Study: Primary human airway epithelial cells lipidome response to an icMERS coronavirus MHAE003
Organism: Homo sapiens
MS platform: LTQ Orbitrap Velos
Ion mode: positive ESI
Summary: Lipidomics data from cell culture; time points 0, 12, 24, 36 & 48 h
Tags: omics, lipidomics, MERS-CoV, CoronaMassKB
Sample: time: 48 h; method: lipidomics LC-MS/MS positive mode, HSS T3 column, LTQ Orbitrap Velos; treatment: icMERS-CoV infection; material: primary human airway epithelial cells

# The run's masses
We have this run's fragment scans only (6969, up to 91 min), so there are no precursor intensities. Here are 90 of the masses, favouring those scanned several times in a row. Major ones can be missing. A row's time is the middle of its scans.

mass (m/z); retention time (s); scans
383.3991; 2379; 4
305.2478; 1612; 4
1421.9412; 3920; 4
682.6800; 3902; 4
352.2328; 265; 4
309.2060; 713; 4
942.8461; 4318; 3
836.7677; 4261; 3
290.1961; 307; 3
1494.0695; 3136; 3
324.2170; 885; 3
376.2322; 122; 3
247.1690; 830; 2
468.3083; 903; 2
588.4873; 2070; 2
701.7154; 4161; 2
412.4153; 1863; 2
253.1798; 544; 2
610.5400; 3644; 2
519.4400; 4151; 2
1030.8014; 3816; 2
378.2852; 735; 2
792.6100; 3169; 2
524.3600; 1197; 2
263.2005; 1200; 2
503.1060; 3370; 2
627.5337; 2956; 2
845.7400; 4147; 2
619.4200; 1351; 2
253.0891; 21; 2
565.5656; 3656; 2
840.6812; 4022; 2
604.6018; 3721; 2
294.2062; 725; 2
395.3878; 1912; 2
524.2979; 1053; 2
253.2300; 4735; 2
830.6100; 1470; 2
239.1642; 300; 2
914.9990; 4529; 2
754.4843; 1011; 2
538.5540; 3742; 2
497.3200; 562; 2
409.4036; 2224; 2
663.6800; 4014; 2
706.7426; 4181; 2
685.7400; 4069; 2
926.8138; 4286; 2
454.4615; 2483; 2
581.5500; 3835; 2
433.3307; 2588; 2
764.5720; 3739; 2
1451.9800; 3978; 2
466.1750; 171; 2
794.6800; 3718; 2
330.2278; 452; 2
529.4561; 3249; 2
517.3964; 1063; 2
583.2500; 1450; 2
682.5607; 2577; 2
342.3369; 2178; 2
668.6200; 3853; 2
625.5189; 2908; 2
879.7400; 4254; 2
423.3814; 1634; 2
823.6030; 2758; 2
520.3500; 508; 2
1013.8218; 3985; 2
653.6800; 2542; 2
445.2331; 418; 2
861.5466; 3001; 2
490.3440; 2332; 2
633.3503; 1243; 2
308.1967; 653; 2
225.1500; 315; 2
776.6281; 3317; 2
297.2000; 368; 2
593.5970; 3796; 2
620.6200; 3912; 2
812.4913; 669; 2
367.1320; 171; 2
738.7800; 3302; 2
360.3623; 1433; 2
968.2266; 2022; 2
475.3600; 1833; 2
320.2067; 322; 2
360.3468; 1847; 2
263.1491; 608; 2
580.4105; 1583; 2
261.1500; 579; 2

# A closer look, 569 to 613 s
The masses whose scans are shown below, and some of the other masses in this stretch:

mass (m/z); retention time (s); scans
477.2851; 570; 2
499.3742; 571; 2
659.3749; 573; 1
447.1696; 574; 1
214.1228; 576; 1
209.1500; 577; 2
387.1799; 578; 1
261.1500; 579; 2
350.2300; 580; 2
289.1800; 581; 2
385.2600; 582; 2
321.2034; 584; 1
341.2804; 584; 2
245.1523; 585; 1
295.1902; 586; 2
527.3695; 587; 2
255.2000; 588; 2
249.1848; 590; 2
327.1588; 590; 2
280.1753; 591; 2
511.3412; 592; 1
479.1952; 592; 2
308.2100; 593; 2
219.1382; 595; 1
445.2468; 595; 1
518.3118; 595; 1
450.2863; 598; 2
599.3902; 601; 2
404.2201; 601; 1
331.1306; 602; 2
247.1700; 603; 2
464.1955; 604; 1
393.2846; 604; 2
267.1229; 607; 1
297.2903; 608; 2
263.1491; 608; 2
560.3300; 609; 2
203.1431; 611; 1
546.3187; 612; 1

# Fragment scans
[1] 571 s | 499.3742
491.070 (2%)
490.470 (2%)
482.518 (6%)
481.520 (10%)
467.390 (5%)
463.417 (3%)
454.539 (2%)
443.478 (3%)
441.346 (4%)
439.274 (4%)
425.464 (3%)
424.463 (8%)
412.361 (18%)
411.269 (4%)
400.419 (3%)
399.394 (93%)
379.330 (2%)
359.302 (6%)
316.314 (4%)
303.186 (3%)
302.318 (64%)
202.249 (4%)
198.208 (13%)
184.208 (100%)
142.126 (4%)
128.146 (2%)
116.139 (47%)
Ion formula C27H51N2O6+; adduct and structure open. A better scan would help confirm this.

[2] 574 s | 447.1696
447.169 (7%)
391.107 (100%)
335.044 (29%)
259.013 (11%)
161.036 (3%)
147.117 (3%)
Neutral losses: C4H8 to 391.107. Ranked ion formulas (unconfirmed): C20H33O7P2+ 0.24.

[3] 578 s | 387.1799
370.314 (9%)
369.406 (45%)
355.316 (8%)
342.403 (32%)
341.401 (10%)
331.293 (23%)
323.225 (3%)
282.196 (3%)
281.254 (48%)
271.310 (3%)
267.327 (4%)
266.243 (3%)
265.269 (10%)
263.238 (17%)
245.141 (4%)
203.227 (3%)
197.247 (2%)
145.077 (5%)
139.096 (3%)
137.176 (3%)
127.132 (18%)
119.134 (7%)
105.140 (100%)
Tentative composition C22H27O6+. A better scan would help confirm this. Some main peaks are unassigned, so the spectrum may be mixed.

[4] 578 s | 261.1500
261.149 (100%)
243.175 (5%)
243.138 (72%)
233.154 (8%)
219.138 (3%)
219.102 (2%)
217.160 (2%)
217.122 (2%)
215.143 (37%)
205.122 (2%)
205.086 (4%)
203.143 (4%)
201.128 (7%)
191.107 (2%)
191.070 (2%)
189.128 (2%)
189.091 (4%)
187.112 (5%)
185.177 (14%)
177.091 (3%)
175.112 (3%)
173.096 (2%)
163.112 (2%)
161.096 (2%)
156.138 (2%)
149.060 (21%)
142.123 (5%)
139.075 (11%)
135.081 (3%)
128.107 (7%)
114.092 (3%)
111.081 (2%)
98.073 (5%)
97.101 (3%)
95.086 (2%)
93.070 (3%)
Likely calcium adduct ion: CaC13H23N3+. Estimated probability 0.59.

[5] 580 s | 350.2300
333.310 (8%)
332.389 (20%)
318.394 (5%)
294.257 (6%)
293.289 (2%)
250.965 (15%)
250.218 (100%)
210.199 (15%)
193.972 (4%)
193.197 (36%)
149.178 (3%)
Tentative composition C20H32NO4+. A better scan would help confirm this.

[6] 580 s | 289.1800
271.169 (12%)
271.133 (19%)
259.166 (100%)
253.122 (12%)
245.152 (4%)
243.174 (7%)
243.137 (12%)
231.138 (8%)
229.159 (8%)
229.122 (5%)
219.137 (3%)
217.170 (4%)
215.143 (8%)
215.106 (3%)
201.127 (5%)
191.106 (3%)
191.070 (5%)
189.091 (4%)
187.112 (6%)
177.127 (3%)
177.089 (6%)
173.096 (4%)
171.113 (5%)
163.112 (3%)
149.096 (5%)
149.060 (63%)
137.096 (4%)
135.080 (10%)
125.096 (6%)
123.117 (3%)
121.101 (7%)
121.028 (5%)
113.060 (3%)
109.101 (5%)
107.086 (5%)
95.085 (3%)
Neutral losses: H2O to 271.169. Low-mass fragments fit 121.101 C9H13+, 109.101 C8H13+.

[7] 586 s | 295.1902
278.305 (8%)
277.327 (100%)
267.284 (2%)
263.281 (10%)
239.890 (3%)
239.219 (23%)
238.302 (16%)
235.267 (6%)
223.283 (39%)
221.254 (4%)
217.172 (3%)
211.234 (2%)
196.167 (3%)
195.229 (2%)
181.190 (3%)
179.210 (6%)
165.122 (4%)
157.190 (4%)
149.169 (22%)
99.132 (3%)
Tentative composition C17H27O4+. A better scan would help confirm this. Some main peaks are unassigned, so the spectrum may be mixed.

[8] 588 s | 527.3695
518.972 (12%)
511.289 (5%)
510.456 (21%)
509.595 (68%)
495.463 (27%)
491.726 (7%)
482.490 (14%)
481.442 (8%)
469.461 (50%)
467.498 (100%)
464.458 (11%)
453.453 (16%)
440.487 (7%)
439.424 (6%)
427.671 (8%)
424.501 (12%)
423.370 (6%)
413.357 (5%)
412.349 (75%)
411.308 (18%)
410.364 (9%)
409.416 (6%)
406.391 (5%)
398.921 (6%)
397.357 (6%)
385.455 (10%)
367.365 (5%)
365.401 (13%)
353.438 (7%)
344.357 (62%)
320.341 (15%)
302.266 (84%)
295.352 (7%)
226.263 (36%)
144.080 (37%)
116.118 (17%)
Ion formula C28H51N2O7+; adduct and structure open. A better scan would help confirm this.

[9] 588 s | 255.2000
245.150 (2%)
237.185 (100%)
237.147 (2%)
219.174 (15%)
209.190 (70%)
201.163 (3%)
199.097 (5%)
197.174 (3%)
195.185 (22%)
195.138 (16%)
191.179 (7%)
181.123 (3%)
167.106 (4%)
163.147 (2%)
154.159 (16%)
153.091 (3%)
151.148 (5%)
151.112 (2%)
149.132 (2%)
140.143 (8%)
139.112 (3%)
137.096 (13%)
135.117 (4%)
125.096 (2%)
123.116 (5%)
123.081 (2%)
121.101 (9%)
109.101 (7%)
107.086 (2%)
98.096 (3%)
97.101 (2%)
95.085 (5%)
Unknown.

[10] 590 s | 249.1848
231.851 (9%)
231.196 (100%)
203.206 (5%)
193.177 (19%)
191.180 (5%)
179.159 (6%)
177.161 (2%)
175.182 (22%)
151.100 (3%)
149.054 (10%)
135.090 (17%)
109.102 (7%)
Ion formula C16H25O2+; adduct and structure open. A better scan would help confirm this. Some main peaks are unassigned, so the spectrum may be mixed.

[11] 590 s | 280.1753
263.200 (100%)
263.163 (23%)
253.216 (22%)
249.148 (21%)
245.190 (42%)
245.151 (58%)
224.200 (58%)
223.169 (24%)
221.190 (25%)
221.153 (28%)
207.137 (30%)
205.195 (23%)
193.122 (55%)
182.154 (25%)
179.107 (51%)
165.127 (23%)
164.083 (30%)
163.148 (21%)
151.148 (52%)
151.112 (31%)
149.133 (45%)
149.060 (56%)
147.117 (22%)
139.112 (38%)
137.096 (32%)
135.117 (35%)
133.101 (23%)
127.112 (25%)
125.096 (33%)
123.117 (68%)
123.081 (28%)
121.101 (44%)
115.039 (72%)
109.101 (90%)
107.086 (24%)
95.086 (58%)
Unknown.

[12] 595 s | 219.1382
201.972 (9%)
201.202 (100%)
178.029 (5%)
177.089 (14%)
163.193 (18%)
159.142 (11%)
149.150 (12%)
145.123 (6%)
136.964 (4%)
Tentative composition C14H19O2+. Possibly formed in the source. Some main peaks are unassigned, so the spectrum may be mixed.

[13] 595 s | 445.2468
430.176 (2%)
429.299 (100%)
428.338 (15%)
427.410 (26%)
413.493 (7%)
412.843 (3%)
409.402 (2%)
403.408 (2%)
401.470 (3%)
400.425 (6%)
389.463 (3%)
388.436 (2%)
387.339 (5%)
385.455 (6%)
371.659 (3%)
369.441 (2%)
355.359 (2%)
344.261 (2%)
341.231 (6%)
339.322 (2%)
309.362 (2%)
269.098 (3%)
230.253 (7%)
Reads as siloxane background ion. A better scan would help confirm this. Estimated probability 0.93.

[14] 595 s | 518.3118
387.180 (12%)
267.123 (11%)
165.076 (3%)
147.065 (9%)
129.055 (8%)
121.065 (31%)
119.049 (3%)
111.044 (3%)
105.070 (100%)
Low-mass fragments fit 121.065 C8H9O+, 105.070 C8H9+. Ranked ion formulas (unconfirmed): C29H44NO7+ 0.48.

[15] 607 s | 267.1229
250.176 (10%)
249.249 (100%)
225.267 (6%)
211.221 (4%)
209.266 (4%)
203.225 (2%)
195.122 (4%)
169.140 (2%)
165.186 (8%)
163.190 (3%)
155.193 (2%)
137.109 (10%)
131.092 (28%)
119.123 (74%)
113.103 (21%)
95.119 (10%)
Tentative composition C14H19O5+. A better scan would help confirm this. Some main peaks are unassigned, so the spectrum may be mixed.

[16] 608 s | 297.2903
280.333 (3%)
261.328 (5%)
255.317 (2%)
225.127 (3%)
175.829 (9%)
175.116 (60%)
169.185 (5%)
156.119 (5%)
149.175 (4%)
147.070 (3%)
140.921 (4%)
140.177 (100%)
Tentative composition C18H37N2O+. A better scan would help confirm this. Some main peaks are unassigned, so the spectrum may be mixed.

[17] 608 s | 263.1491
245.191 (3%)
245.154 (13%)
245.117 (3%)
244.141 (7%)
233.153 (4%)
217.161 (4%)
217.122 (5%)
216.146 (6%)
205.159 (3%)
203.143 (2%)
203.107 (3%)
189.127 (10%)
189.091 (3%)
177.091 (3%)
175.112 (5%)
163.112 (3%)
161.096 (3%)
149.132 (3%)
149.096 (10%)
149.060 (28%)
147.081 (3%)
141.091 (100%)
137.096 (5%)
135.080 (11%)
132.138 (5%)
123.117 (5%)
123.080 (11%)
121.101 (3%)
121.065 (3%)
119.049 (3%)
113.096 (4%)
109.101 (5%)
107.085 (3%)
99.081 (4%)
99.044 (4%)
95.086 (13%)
Low-mass fragments fit 141.091 C8H13O2+, 132.138 C7H18NO+, 123.117 C9H15+, 109.101 C8H13+, 95.086 C7H11+. Ranked ion formulas (unconfirmed): C12H23O6+ 0.22.

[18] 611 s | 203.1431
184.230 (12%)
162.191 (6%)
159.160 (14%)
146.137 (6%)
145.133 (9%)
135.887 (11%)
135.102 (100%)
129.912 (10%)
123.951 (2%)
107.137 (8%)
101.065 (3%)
Tentative composition C14H19O+. A better scan would help confirm this. Some main peaks are unassigned, so the spectrum may be mixed.

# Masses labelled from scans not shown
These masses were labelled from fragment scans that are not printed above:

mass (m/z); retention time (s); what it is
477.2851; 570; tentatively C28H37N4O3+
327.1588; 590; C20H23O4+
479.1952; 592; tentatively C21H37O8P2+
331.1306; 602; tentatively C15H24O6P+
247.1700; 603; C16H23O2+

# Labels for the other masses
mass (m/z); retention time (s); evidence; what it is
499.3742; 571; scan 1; probably C27H51N2O6+
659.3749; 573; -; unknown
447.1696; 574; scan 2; unknown
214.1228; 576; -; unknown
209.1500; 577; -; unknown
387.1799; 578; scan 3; tentatively C22H27O6+ (the spectrum may be mixed)
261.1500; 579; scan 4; probably a calcium adduct ion
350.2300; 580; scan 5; tentatively C20H32NO4+
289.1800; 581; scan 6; unknown
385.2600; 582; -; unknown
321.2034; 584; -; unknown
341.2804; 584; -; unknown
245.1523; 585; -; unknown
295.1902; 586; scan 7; tentatively C17H27O4+ (the spectrum may be mixed)
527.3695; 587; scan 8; probably C28H51N2O7+
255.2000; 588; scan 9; unknown
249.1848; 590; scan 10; probably C16H25O2+ (the spectrum may be mixed)
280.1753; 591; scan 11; unknown
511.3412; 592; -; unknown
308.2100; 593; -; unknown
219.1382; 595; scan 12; tentatively C14H19O2+ (the spectrum may be mixed)
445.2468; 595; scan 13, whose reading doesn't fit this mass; unknown
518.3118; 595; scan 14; unknown
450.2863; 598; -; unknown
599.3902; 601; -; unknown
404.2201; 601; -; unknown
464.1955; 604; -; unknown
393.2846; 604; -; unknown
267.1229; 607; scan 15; tentatively C14H19O5+ (the spectrum may be mixed)
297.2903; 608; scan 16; tentatively C18H37N2O+ (the spectrum may be mixed)
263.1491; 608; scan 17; unknown
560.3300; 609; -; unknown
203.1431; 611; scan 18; tentatively C14H19O+ (the spectrum may be mixed)
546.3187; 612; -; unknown